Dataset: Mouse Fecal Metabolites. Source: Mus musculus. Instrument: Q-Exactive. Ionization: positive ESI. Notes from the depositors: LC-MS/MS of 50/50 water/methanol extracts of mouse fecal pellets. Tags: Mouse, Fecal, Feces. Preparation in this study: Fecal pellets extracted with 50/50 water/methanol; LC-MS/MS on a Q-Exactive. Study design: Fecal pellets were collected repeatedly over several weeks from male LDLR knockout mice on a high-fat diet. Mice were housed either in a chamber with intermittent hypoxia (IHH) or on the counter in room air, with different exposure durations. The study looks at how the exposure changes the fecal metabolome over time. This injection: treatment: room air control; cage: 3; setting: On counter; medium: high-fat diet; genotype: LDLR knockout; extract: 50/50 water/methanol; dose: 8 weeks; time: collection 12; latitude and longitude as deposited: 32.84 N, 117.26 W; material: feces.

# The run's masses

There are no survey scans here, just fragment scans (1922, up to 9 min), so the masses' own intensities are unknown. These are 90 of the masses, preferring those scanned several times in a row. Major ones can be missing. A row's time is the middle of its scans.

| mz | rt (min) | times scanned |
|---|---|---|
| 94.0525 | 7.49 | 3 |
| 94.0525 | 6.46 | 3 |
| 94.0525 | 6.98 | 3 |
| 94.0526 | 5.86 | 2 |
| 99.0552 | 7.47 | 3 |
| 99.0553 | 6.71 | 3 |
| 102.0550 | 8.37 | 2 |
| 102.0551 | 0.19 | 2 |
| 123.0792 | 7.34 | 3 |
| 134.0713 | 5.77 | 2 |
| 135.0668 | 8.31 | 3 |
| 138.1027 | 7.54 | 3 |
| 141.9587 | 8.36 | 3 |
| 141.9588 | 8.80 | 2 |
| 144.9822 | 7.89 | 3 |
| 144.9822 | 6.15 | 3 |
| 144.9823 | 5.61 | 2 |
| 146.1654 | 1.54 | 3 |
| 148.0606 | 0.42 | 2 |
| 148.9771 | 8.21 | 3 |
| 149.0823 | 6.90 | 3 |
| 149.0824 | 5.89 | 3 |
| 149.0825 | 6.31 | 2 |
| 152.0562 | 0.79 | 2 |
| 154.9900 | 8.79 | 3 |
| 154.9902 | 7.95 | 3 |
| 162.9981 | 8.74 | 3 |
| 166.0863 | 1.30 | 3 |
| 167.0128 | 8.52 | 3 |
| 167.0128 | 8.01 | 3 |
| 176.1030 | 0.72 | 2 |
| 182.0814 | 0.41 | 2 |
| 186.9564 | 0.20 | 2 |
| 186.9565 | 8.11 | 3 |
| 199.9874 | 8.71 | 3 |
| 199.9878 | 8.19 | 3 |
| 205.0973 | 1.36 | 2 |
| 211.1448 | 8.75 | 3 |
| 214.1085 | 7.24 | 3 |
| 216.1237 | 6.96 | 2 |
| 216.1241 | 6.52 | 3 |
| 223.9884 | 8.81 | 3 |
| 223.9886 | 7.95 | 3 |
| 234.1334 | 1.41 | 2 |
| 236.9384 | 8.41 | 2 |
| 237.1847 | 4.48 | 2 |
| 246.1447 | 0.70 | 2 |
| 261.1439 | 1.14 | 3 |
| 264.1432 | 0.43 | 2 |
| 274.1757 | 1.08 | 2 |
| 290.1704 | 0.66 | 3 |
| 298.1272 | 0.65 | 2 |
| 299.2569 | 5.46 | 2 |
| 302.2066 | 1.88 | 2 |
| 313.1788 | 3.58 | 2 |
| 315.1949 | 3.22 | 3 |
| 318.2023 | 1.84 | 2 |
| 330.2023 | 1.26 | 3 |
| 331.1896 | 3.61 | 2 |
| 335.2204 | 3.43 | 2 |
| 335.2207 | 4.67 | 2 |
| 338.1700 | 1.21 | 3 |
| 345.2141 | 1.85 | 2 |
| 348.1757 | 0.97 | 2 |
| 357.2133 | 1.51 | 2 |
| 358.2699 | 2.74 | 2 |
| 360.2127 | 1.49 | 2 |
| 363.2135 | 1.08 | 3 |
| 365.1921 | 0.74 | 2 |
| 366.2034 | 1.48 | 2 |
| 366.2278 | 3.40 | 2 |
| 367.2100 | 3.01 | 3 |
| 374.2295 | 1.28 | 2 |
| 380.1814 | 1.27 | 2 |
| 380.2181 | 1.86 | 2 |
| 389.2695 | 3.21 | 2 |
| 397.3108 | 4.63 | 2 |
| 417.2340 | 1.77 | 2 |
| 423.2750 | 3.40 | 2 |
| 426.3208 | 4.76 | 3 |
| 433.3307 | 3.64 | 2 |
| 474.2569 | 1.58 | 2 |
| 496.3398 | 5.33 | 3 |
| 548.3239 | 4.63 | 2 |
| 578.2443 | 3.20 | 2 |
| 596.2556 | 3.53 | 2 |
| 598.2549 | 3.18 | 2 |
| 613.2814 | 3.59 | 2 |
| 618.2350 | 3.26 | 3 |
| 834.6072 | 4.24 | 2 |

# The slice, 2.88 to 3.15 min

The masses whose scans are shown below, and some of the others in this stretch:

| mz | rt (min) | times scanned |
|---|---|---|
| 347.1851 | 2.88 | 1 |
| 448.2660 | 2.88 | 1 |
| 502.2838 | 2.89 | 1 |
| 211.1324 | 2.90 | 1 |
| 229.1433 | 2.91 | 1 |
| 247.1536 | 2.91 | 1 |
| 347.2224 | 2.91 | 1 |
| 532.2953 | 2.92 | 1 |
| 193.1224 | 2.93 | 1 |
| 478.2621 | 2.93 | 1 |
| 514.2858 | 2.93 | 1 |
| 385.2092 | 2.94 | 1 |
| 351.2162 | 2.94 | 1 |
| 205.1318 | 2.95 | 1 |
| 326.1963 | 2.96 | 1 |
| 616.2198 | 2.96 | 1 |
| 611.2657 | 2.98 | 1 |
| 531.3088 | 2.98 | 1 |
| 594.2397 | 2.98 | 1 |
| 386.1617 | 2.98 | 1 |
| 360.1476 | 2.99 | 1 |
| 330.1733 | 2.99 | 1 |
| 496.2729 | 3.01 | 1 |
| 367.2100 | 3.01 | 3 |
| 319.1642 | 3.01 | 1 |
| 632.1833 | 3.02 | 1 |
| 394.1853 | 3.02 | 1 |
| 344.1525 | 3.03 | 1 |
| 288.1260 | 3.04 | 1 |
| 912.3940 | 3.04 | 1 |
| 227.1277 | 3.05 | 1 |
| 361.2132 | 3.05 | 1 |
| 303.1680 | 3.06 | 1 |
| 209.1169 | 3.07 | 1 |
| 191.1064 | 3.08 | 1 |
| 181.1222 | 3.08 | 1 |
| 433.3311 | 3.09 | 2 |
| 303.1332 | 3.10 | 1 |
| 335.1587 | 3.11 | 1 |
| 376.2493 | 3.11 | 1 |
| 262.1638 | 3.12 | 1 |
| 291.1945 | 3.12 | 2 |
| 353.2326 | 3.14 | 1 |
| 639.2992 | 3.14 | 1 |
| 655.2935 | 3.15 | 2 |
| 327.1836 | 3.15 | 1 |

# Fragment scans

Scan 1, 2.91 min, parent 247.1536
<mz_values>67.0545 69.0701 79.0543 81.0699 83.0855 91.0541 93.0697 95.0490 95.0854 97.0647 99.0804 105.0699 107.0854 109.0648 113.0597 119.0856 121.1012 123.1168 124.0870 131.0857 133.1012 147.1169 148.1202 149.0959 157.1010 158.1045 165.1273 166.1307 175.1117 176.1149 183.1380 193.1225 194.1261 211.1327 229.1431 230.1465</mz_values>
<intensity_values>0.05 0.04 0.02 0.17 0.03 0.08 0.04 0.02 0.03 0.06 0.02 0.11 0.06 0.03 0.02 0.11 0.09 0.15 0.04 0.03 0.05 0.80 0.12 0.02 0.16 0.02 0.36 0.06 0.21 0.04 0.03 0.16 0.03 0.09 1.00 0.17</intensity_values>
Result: Ion formula C12H23O5+; adduct and structure open.
Peaks: 229.1431: C12H21O4+ loss of H2O; 211.1327: C12H19O3+ loss of 2 H2O; 193.1225: C12H17O2+ loss of 3 H2O; 175.1117: C12H15O+; 165.1273: C11H17O+; 157.1010: C12H13+; 147.1169: C11H15+; 133.1012: C10H13+; 123.1168: C9H15+ loss of C3H8O5; 121.1012: C9H13+; 119.0856: C9H11+; 107.0854: C8H11+; 105.0699: C8H9+; 97.0647: C6H9O+ loss of C6H14O4; 91.0541: C7H7+; 81.0699: C6H9+ loss of C6H14O5; 67.0545: C5H7+ loss of C7H16O5

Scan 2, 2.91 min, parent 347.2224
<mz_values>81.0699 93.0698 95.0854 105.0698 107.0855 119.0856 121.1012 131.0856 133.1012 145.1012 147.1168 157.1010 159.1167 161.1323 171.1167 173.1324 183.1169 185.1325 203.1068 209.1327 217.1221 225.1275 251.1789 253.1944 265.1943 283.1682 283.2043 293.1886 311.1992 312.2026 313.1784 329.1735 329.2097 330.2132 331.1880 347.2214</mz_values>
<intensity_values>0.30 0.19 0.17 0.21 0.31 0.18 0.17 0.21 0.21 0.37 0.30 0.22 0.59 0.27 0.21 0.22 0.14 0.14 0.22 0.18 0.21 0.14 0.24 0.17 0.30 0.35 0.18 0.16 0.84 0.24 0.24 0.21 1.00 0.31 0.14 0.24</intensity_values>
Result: Level 3: related to the [M+H]+ ion of Digitoxigenin, CC12CCC(O)CC1CCC1C2CCC2(C)C(C3=CC(=O)OC3)CCC12O, with -C2H4 (-28.0313 Da). Formula C21H30O4, [M+H]+. The scaffold is a hypothesis.
Peaks: 347.2214: precursor; 329.2097: C21H29O3+ loss of H2O; 311.1992: C21H27O2+ loss of 2 H2O; 293.1886: C21H25O+ loss of 3 H2O; 265.1943: C20H25+; 251.1789: C19H23+; 217.1221: C14H17O2+ loss of C7H14O2; 203.1068: C13H15O2+ loss of C8H16O2; 185.1325: C14H17+ loss of C7H14O4; 183.1169: C14H15+ loss of C7H16O4; 173.1324: C13H17+ loss of C8H14O4; 171.1167: C13H15+ loss of C8H16O4; 161.1323: C12H17+ loss of C9H14O4; 159.1167: C12H15+ loss of C9H16O4; 157.1010: C12H13+ loss of C9H18O4; 147.1168: C11H15+; 145.1012: C11H13+; 133.1012: C10H13+; 131.0856: C10H11+; 121.1012: C9H13+; 119.0856: C9H11+; 107.0855: C8H11+; 105.0698: C8H9+; 95.0854: C7H11+; 93.0698: C7H9+; 81.0699: C6H9+

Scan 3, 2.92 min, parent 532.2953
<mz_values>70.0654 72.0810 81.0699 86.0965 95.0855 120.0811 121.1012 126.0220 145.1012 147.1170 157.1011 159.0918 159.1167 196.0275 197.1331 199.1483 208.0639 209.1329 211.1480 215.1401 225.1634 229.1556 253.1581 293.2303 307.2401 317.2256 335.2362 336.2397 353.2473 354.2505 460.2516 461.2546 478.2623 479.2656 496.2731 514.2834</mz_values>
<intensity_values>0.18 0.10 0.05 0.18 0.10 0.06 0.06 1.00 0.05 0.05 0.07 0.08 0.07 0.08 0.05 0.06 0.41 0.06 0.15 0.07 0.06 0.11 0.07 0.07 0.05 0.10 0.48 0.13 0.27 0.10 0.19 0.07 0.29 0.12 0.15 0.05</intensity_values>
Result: Ion formula C26H46NO8S+; adduct and structure open.
Peaks: 514.2834: C26H44NO7S+ loss of H2O; 496.2731: C26H42NO6S+ loss of 2 H2O; 478.2623: C26H40NO5S+ loss of 3 H2O; 460.2516: C26H38NO4S+; 353.2473: C24H33O2+; 335.2362: C24H31O+; 317.2256: C24H29+; 293.2303: C19H33S+; 253.1581: C18H21O+; 225.1634: C17H21+; 211.1480: C16H19+; 209.1329: C16H17+; 208.0639: C7H14NO4S+; 199.1483: C15H19+; 197.1331: C15H17+; 196.0275: C5H10NO5S+; 159.1167: C12H15+; 157.1011: C12H13+; 147.1170: C11H15+; 145.1012: C11H13+; 126.0220: C2H8NO3S+; 121.1012: C9H13+; 120.0811: C8H10N+; 95.0855: C7H11+; 86.0965: C5H12N+; 81.0699: C6H9+; 72.0810: C4H10N+; 70.0654: C4H8N+

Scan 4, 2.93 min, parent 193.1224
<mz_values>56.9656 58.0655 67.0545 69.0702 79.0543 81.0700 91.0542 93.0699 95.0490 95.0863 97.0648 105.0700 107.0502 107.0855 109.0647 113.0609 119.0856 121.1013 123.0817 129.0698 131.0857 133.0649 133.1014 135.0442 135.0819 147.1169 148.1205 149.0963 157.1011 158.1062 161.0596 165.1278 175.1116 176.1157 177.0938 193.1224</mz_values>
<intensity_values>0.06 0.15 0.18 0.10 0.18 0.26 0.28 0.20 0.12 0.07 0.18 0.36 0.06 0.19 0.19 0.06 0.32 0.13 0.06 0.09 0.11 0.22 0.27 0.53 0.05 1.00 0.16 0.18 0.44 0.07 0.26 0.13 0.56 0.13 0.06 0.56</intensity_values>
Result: Ion formula C12H17O2+; adduct and structure open. Possibly formed in the source.
Peaks: 193.1224: precursor; 175.1116: C12H15O+ loss of H2O; 165.1278: C11H17O+ loss of CO; 157.1011: C12H13+ loss of 2 H2O; 149.0963: C10H13O+ loss of C2H4O; 147.1169: C11H15+ loss of CH2O2; 135.0442: C8H7O2+ loss of C4H10; 133.1014: C10H13+ loss of C2H4O2; 133.0649: C9H9O+ loss of C3H8O; 131.0857: C10H11+ loss of C2H6O2; 129.0698: C10H9+; 121.1013: C9H13+ loss of C3H4O2; 119.0856: C9H11+ loss of C3H6O2; 109.0647: C7H9O+ loss of C5H8O; 107.0855: C8H11+ loss of C4H6O2; 105.0700: C8H9+ loss of C4H8O2; 97.0648: C6H9O+ loss of C6H8O; 95.0863: C7H11+ loss of C5H6O2; 95.0490: C6H7O+ loss of C6H10O; 93.0699: C7H9+ loss of C5H8O2; 91.0542: C7H7+ loss of C5H10O2; 81.0700: C6H9+ loss of C6H8O2; 79.0543: C6H7+ loss of C6H10O2; 69.0702: C5H9+ loss of C7H8O2; 67.0545: C5H7+ loss of C7H10O2

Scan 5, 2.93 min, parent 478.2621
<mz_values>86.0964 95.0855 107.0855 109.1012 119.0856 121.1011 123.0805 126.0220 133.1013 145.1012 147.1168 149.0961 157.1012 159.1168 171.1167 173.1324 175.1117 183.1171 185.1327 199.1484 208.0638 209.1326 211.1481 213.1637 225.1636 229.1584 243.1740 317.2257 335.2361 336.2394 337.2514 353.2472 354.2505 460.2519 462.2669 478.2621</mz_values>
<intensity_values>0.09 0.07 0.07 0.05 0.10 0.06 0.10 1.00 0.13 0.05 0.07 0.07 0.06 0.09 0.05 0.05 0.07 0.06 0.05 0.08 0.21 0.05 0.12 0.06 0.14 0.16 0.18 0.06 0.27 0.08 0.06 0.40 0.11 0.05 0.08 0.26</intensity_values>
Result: Ion formula C26H40NO5S+; adduct and structure open. Class: Steroids and steroid derivatives. Possibly formed in the source.
Peaks: 478.2621: precursor; 460.2519: C26H38NO4S+ loss of H2O; 353.2472: C24H33O2+ loss of C2H7NO3S; 337.2514: C24H33O+ loss of C2H7NO4S; 335.2361: C24H31O+; 317.2257: C24H29+; 243.1740: C17H23O+; 229.1584: C16H21O+; 225.1636: C17H21+; 213.1637: C16H21+; 211.1481: C16H19+; 209.1326: C16H17+; 208.0638: C7H14NO4S+; 199.1484: C15H19+; 185.1327: C14H17+; 183.1171: C14H15+; 175.1117: C12H15O+; 173.1324: C13H17+; 171.1167: C13H15+; 159.1168: C12H15+; 157.1012: C12H13+; 149.0961: C10H13O+; 147.1168: C11H15+; 145.1012: C11H13+; 133.1013: C10H13+; 126.0220: C2H8NO3S+; 123.0805: C8H11O+; 121.1011: C9H13+; 119.0856: C9H11+; 109.1012: C8H13+; 107.0855: C8H11+; 95.0855: C7H11+; 86.0964: C5H12N+

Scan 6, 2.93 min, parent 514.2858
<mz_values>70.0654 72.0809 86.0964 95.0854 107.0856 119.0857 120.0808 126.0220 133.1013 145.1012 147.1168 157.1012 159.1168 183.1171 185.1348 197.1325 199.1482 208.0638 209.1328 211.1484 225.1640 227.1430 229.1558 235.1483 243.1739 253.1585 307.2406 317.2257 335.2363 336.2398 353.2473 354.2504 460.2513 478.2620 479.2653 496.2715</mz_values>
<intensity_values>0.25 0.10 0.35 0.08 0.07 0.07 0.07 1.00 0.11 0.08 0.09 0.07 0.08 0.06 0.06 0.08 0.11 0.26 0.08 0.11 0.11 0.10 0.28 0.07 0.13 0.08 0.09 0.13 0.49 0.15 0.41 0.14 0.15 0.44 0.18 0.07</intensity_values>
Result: [M+H]+ of C26H43NO7S; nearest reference CC(CCC(=O)NCCS(=O)(=O)O)C1CCC2C3C(O)CC4CC(=O)CCC4(C)C3CC(O)C12C, or a close isomer.
Peaks: 478.2620: C26H40NO5S+ loss of 2 H2O; 460.2513: C26H38NO4S+ loss of 3 H2O; 353.2473: C24H33O2+; 335.2363: C24H31O+; 317.2257: C24H29+; 253.1585: C18H21O+; 243.1739: C17H23O+; 235.1483: C18H19+; 227.1430: C16H19O+; 225.1640: C17H21+; 211.1484: C16H19+; 209.1328: C16H17+; 208.0638: C7H14NO4S+; 199.1482: C15H19+; 197.1325: C15H17+; 185.1348: C11H21S+; 183.1171: C14H15+; 159.1168: C12H15+; 157.1012: C12H13+; 145.1012: C11H13+; 126.0220: C2H8NO3S+

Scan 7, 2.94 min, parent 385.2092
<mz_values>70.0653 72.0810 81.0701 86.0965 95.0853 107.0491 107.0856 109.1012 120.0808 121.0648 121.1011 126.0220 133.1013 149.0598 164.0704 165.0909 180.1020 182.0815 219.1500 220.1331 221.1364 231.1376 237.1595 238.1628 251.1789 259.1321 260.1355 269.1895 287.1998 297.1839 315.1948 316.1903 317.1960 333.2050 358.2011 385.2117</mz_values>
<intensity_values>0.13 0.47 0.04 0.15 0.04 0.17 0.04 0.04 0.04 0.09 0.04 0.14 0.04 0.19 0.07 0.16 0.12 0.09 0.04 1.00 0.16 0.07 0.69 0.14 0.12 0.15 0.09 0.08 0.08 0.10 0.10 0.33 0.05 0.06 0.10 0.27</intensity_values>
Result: Ion formula C22H29N2O4+; adduct and structure open.
Peaks: 385.2117: precursor; 358.2011: C21H28NO4+ loss of HCN; 316.1903: C19H26NO3+ loss of C3H3NO; 315.1948: C20H27O3+ loss of C2H2N2O; 297.1839: C20H25O2+ loss of C2H4N2O2; 287.1998: C19H27O2+ loss of C3H2N2O2; 269.1895: C19H25O+ loss of C3H4N2O3; 259.1321: C16H19O3+ loss of C6H10N2O; 251.1789: C19H23+ loss of C3H6N2O4; 237.1595: C13H21N2O2+ loss of C9H8O2; 231.1376: C15H19O2+ loss of C7H10N2O2; 220.1331: C13H18NO2+ loss of C9H11NO2; 182.0815: C9H12NO3+; 180.1020: C10H14NO2+; 165.0909: C10H13O2+; 164.0704: C9H10NO2+; 149.0598: C9H9O2+; 133.1013: C10H13+; 121.1011: C9H13+; 121.0648: C8H9O+; 120.0808: C8H10N+; 107.0856: C8H11+; 107.0491: C7H7O+; 95.0853: C7H11+; 86.0965: C5H12N+; 72.0810: C4H10N+; 70.0653: C4H8N+

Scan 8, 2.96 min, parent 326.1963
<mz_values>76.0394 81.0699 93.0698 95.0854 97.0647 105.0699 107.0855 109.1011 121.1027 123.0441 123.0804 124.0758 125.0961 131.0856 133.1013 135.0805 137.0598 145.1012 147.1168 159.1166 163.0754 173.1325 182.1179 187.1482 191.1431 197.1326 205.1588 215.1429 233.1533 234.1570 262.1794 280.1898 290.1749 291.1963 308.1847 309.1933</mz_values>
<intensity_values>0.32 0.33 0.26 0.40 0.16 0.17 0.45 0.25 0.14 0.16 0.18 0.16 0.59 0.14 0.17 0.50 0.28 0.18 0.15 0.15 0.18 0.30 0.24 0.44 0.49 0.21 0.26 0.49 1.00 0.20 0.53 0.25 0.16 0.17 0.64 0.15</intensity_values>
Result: Ion formula C17H28NO5+; adduct and structure open.
Peaks: 309.1933: C17H27NO4+•; 308.1847: C17H26NO4+ loss of H2O; 290.1749: C17H24NO3+ loss of 2 H2O; 280.1898: C16H26NO3+ loss of CH2O2; 262.1794: C16H24NO2+ loss of CH2O2 + H2O; 233.1533: C15H21O2+ loss of C2H7NO3; 215.1429: C15H19O+; 205.1588: C14H21O+ loss of C3H7NO4; 197.1326: C15H17+; 191.1431: C13H19O+ loss of C4H9NO4; 187.1482: C14H19+ loss of C3H9NO5; 182.1179: C10H16NO2+ loss of C7H12O3; 173.1325: C13H17+ loss of C4H11NO5; 163.0754: C10H11O2+ loss of C7H17NO3; 159.1166: C12H15+ loss of C5H13NO5; 147.1168: C11H15+ loss of C6H13NO5; 145.1012: C11H13+ loss of C6H15NO5; 137.0598: C8H9O2+ loss of C9H19NO3; 135.0805: C9H11O+ loss of C8H17NO4; 133.1013: C10H13+ loss of C7H15NO5; 131.0856: C10H11+ loss of C7H17NO5; 125.0961: C8H13O+; 124.0758: C7H10NO+; 123.0804: C8H11O+; 123.0441: C7H7O2+; 109.1011: C8H13+; 107.0855: C8H11+; 105.0699: C8H9+; 97.0647: C6H9O+; 95.0854: C7H11+; 93.0698: C7H9+; 81.0699: C6H9+; 76.0394: C2H6NO2+

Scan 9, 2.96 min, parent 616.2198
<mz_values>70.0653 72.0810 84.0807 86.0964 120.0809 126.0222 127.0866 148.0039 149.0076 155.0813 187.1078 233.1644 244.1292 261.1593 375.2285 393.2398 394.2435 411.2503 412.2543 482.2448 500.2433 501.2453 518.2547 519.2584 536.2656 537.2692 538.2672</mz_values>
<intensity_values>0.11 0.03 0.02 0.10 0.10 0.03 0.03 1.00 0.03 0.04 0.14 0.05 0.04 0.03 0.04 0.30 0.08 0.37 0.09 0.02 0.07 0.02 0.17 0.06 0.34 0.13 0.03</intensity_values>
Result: C26H43NNaO10S2+; most likely C26H43NO10S2 as [M+Na]+. No structure assigned. Class: Steroids and steroid derivatives.
Peaks: 536.2656: C26H43NNaO7S+ loss of SO3; 518.2547: C26H41NNaO6S+ loss of H2O4S; 411.2503: C24H36NaO4+; 120.0809: C8H10N+; 86.0964: C5H12N+; 70.0653: C4H8N+
Candidates for C26H43NO10S2 [M+Na]+, with the chance of each: CC(CCC(=O)NCCS(=O)(=O)O)C1CCC2C3C(=O)CC4CC(OS(=O)(=O)O)CCC4(C)C3CC(O)C12C (in silico) 7%; CC(CCC(=O)NCCS(=O)(=O)O)C1CCC2C3C(OS(=O)(=O)O)CC4CC(=O)CCC4(C)C3CC(O)C12C (in silico) 4%; something else 89%

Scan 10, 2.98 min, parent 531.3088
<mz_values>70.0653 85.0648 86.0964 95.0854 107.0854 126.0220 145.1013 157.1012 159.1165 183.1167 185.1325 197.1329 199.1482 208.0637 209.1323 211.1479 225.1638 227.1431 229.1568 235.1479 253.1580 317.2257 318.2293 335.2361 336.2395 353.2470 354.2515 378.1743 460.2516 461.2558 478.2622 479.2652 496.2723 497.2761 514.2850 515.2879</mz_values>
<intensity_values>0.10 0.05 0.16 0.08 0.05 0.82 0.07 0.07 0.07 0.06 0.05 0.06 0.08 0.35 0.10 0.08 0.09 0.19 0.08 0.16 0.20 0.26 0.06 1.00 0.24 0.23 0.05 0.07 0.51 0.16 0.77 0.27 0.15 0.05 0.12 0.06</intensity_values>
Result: Comes out with scan 6, and together they fit one molecule, C26H43NO7S, as [M+H]+ there and [M+NH4]+ here. The ion is then C26H47N2O7S+.
Peaks: 514.2850: C26H44NO7S+ loss of NH3; 496.2723: C26H42NO6S+ loss of H2O + NH3; 478.2622: C26H40NO5S+ loss of 2 H2O + NH3; 460.2516: C26H38NO4S+; 227.1431: C16H19O+; 225.1638: C17H21+; 211.1479: C16H19+; 208.0637: C7H14NO4S+; 199.1482: C15H19+; 197.1329: C15H17+; 185.1325: C14H17+; 183.1167: C14H15+; 159.1165: C12H15+; 157.1012: C12H13+; 145.1013: C11H13+; 126.0220: C2H8NO3S+; 107.0854: C8H11+; 95.0854: C7H11+; 86.0964: C5H12N+; 85.0648: C5H9O+; 70.0653: C4H8N+
Candidates for C26H43NO7S [M+NH4]+, with the chance of each: 7-oxo-taurodeoxycholate, CC(CCC(=O)NCCS(=O)(=O)O)C1CCC2C3C(=O)CC4CC(O)CCC4(C)C3CC(O)C12C 44%; something else 56%

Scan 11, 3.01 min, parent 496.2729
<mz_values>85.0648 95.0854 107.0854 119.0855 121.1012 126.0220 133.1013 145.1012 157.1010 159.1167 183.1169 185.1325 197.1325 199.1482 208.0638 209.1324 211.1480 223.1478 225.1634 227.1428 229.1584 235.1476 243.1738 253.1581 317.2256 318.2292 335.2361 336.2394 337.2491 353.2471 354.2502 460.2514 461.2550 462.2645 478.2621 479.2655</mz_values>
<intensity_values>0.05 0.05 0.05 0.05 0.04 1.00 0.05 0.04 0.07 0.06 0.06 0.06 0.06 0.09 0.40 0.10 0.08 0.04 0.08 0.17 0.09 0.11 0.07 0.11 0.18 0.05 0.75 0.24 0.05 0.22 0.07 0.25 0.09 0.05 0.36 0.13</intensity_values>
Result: Elutes with scan 6, and together they fit one molecule, C26H43NO7S, as [M+H]+ there and [M+H-H2O]+ here. Level 2: C26H43NO7S | [M+H-H2O]+ | CC(CCC(=O)NCCS(=O)(=O)O)C1CCC2C3C(O)CC4CC(=O)CCC4(C)C3CC(O)C12C.
Peaks: 478.2621: C26H40NO5S+ loss of H2O; 460.2514: C26H38NO4S+ loss of 2 H2O; 353.2471: C24H33O2+; 335.2361: C24H31O+; 317.2256: C24H29+; 253.1581: C18H21O+; 243.1738: C17H23O+; 235.1476: C18H19+; 229.1584: C16H21O+; 227.1428: C16H19O+; 225.1634: C17H21+; 223.1478: C17H19+; 211.1480: C16H19+; 209.1324: C16H17+; 208.0638: C7H14NO4S+; 199.1482: C15H19+; 197.1325: C15H17+; 185.1325: C14H17+; 183.1169: C14H15+; 159.1167: C12H15+; 157.1010: C12H13+; 145.1012: C11H13+; 126.0220: C2H8NO3S+

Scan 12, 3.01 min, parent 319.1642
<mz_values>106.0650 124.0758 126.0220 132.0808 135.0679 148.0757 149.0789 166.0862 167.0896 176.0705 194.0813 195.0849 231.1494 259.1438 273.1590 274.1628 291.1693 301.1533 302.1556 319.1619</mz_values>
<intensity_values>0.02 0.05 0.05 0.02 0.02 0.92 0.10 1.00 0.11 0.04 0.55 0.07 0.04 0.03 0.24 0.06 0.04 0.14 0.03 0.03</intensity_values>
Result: C17H23N2O4+; most likely C17H22N2O4 as [M+H]+. No structure assigned.
Peaks: 319.1619: precursor; 301.1533: C17H21N2O3+ loss of H2O; 291.1693: C16H23N2O3+ loss of CO; 273.1590: C16H21N2O2+ loss of CH2O2; 194.0813: C10H12NO3+ loss of C7H11NO; 166.0862: C9H12NO2+ loss of C8H11NO2; 148.0757: C9H10NO+ loss of C8H13NO3; 124.0758: C7H10NO+ loss of C10H13NO3

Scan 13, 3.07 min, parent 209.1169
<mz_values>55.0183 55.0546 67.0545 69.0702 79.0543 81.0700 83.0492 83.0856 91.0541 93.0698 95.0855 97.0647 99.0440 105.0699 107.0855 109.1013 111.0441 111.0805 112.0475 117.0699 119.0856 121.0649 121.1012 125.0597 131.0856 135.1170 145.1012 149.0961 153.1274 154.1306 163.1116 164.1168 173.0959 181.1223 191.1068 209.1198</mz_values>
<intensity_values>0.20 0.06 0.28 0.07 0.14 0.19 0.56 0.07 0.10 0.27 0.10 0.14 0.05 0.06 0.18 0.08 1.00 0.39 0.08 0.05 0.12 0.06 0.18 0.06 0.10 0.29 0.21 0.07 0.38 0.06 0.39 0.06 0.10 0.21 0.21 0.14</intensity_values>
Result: Ion formula C12H17O3+; adduct and structure open.
Peaks: 209.1198: precursor; 191.1068: C12H15O2+ loss of H2O; 181.1223: C11H17O2+ loss of CO; 173.0959: C12H13O+ loss of 2 H2O; 163.1116: C11H15O+ loss of CH2O2; 153.1274: C10H17O+ loss of C2O2; 149.0961: C10H13O+ loss of C2H4O2; 145.1012: C11H13+ loss of CH2O2 + H2O; 135.1170: C10H15+ loss of C2H2O3; 131.0856: C10H11+ loss of C2H6O3; 125.0597: C7H9O2+ loss of C5H8O; 121.1012: C9H13+ loss of C3H4O3; 121.0649: C8H9O+ loss of C4H8O2; 119.0856: C9H11+ loss of C3H6O3; 117.0699: C9H9+ loss of C3H8O3; 111.0805: C7H11O+ loss of C5H6O2; 111.0441: C6H7O2+ loss of C6H10O; 109.1013: C8H13+ loss of C4H4O3; 107.0855: C8H11+ loss of C4H6O3; 105.0699: C8H9+ loss of C4H8O3; 99.0440: C5H7O2+ loss of C7H10O; 97.0647: C6H9O+ loss of C6H8O2; 95.0855: C7H11+ loss of C5H6O3; 93.0698: C7H9+ loss of C5H8O3; 91.0541: C7H7+ loss of C5H10O3; 83.0856: C6H11+ loss of C6H6O3; 83.0492: C5H7O+ loss of C7H10O2; 81.0700: C6H9+ loss of C6H8O3; 79.0543: C6H7+ loss of C6H10O3; 69.0702: C5H9+ loss of C7H8O3; 67.0545: C5H7+ loss of C7H10O3; 55.0546: C4H7+ loss of C8H10O3; 55.0183: C3H3O+ loss of C9H14O2

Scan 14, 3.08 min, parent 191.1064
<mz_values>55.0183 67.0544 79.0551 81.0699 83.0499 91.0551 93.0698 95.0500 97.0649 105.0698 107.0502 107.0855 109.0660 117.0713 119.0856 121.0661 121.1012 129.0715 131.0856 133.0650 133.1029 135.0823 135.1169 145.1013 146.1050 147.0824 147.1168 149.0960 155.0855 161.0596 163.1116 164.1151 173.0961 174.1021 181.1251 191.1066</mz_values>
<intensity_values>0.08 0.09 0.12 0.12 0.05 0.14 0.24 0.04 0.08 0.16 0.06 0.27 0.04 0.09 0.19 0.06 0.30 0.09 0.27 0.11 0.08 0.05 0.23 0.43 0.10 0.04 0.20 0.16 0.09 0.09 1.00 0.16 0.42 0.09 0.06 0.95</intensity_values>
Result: Ion formula C12H15O2+; adduct and structure open.
Peaks: 191.1066: precursor; 173.0961: C12H13O+ loss of H2O; 163.1116: C11H15O+ loss of CO; 161.0596: C10H9O2+ loss of C2H6; 155.0855: C12H11+ loss of 2 H2O; 149.0960: C10H13O+ loss of C2H2O; 147.1168: C11H15+ loss of CO2; 145.1013: C11H13+ loss of CH2O2; 135.1169: C10H15+ loss of C2O2; 133.0650: C9H9O+ loss of C3H6O; 131.0856: C10H11+ loss of C2H4O2; 121.1012: C9H13+ loss of C3H2O2; 119.0856: C9H11+ loss of C3H4O2; 107.0855: C8H11+ loss of C4H4O2; 105.0698: C8H9+ loss of C4H6O2; 97.0649: C6H9O+ loss of C6H6O; 95.0500: C6H7O+ loss of C6H8O; 93.0698: C7H9+ loss of C5H6O2; 91.0551: C7H7+ loss of C5H8O2; 83.0499: C5H7O+ loss of C7H8O; 81.0699: C6H9+ loss of C6H6O2; 79.0551: C6H7+ loss of C6H8O2; 67.0544: C5H7+ loss of C7H8O2; 55.0183: C3H3O+ loss of C9H12O

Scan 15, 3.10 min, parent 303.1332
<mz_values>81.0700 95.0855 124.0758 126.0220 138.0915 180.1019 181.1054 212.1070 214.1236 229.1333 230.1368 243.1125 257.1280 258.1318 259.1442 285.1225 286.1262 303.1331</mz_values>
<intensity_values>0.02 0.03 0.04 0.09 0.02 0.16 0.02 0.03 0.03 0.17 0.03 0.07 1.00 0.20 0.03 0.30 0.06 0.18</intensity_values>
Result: Ion formula C16H19N2O4+; adduct and structure open.
Peaks: 303.1331: precursor; 285.1225: C16H17N2O3+ loss of H2O; 257.1280: C15H17N2O2+ loss of CH2O2; 243.1125: C14H15N2O2+ loss of C2H4O2; 229.1333: C14H17N2O+ loss of C2H2O3; 180.1019: C10H14NO2+ loss of C6H5NO2

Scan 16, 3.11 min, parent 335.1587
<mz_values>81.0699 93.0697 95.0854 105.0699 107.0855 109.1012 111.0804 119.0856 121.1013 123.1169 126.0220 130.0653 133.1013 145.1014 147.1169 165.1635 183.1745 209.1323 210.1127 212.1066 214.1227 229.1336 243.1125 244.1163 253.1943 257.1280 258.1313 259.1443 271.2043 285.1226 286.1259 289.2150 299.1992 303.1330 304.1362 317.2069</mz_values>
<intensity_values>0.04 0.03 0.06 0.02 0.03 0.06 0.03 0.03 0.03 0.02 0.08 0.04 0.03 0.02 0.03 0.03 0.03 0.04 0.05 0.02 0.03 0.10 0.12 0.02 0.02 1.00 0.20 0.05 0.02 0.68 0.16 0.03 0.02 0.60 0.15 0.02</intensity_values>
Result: C17H23N2O5+; most likely C17H22N2O5 as [M+H]+. No structure assigned.
Peaks: 303.1330: C16H19N2O4+ loss of CH4O; 285.1226: C16H17N2O3+; 259.1443: C15H19N2O2+ loss of C2H4O3; 257.1280: C15H17N2O2+ loss of C2H6O3; 243.1125: C14H15N2O2+ loss of C3H8O3; 229.1336: C14H17N2O+ loss of C3H6O4; 210.1127: C11H16NO3+ loss of C6H7NO2; 209.1323: C16H17+ loss of CH6N2O5; 109.1012: C8H13+; 95.0854: C7H11+; 81.0699: C6H9+

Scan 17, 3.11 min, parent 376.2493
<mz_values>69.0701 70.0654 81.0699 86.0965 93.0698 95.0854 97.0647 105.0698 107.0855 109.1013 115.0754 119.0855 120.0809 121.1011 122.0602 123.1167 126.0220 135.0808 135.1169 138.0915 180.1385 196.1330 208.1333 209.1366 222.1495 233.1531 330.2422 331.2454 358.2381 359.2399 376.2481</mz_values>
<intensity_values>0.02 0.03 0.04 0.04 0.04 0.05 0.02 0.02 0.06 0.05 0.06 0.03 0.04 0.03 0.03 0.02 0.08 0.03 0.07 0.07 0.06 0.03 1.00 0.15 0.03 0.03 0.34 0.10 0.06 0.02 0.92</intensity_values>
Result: C22H34NO4+; most likely C22H33NO4 as [M+H]+. No structure assigned.
Peaks: 376.2481: precursor; 358.2381: C22H32NO3+ loss of H2O; 330.2422: C21H32NO2+ loss of CH2O2; 208.1333: C12H18NO2+ loss of C10H16O2; 180.1385: C11H18NO+ loss of C11H16O3; 138.0915: C8H12NO+; 135.1169: C10H15+; 120.0809: C8H10N+; 115.0754: C6H11O2+; 109.1013: C8H13+; 107.0855: C8H11+; 95.0854: C7H11+; 86.0965: C5H12N+
Candidates for C22H33NO4 [M+H]+, with the chance of each: CC1(C(=O)O)CCCC2(C)C1CCC1(C)C3=C(CCC12)CN(CCO)C3=O (in silico) 12%; CC1(C(=O)O)CCCC2(C)C1CCC1(C)C3=C(CCC12)C(=O)N(CCO)C3 (in silico) 3%; something else 85%

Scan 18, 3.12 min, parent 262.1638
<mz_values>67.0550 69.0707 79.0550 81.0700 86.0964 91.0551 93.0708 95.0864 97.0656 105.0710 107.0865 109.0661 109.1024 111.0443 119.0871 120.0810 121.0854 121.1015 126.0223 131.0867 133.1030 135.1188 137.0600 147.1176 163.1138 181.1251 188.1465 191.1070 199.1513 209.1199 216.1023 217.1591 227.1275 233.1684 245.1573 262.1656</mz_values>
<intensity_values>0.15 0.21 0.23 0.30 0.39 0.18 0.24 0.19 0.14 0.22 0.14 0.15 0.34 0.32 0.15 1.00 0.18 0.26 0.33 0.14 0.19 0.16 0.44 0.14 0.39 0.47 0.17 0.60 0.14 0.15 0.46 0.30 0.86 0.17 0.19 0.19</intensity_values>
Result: Ion formula C12H24NO5+; adduct and structure open.
Peaks: 262.1656: precursor; 227.1275: C12H19O4+ loss of H2O + NH3; 191.1070: C12H15O2+; 147.1176: C11H15+; 137.0600: C8H9O2+; 121.1015: C9H13+; 111.0443: C6H7O2+; 107.0865: C8H11+; 97.0656: C6H9O+ loss of C6H15NO4; 95.0864: C7H11+ loss of C5H13NO5; 93.0708: C7H9+; 91.0551: C7H7+; 81.0700: C6H9+ loss of C6H15NO5; 79.0550: C6H7+; 69.0707: C5H9+ loss of C7H15NO5; 67.0550: C5H7+ loss of C7H17NO5

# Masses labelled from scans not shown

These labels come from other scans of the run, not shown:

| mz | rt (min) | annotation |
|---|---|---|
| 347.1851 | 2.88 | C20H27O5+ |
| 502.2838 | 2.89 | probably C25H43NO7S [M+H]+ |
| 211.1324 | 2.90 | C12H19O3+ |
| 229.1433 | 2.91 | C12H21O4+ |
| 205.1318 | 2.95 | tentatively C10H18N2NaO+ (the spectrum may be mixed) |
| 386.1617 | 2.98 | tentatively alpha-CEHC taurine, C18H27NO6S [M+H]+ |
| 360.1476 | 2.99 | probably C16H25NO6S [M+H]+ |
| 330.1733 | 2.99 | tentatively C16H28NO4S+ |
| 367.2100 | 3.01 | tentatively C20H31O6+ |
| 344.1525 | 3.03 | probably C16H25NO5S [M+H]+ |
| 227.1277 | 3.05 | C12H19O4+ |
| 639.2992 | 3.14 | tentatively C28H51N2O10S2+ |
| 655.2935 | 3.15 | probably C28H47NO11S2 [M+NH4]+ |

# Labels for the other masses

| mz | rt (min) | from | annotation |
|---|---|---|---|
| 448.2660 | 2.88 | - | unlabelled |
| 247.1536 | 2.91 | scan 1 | C12H23O5+ |
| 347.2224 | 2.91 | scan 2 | probably C21H30O4 [M+H]+ |
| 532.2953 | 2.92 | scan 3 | C26H46NO8S+ |
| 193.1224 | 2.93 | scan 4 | C12H17O2+ |
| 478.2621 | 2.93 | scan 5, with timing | probably [M+H-2H2O]+ of the molecule that gives 496.2729 (C26H43NO7S) |
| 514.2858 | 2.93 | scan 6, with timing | probably [M+H]+ of the molecule that gives 496.2729 (C26H43NO7S) |
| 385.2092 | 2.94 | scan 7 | C22H29N2O4+ |
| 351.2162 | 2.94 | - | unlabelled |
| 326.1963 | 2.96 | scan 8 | C17H28NO5+ |
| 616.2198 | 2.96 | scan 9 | probably C26H43NO10S2 [M+Na]+ |
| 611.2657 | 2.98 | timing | probably [M+NH4]+ of the molecule that gives 616.2198 (C26H43NO10S2) |
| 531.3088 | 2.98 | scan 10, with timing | probably [M+NH4]+ of the molecule that gives 496.2729 (C26H43NO7S) |
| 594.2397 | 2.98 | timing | probably [M+H]+ of the molecule that gives 616.2198 (C26H43NO10S2) |
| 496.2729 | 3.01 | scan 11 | putatively CC(CCC(=O)NCCS(=O)(=O)O)C1CCC2C3C(O)CC4CC(=O)CCC4(C)C3CC(O)C12C, C26H43NO7S [M+H-H2O]+ |
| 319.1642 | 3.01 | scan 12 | probably C17H22N2O4 [M+H]+ |
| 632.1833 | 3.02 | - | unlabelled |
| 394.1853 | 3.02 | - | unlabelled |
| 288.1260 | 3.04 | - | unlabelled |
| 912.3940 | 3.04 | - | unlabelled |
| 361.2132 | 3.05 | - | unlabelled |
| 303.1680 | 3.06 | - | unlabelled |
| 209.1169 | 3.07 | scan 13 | C12H17O3+ |
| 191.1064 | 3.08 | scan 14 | C12H15O2+ |
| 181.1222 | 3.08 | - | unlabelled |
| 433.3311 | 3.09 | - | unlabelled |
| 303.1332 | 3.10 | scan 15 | C16H19N2O4+ |
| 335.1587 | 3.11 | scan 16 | probably C17H22N2O5 [M+H]+ |
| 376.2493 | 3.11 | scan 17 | probably C22H33NO4 [M+H]+ |
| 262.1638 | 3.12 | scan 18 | C12H24NO5+ |
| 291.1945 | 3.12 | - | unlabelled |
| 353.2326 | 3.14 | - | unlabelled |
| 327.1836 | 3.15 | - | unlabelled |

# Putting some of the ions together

- At 2.96 min, 3 masses probably come from one molecule, C26H43NO10S2: 616.2198 [M+Na]+, 594.2397 [M+H]+ and 611.2657 [M+NH4]+.
- At 3.01 min, 4 masses probably come from one molecule, putatively CC(CCC(=O)NCCS(=O)(=O)O)C1CCC2C3C(O)CC4CC(=O)CCC4(C)C3CC(O)C12C (C26H43NO7S): 496.2729 [M+H-H2O]+, 514.2858 [M+H]+, 531.3088 [M+NH4]+ and 478.2621 [M+H-2H2O]+.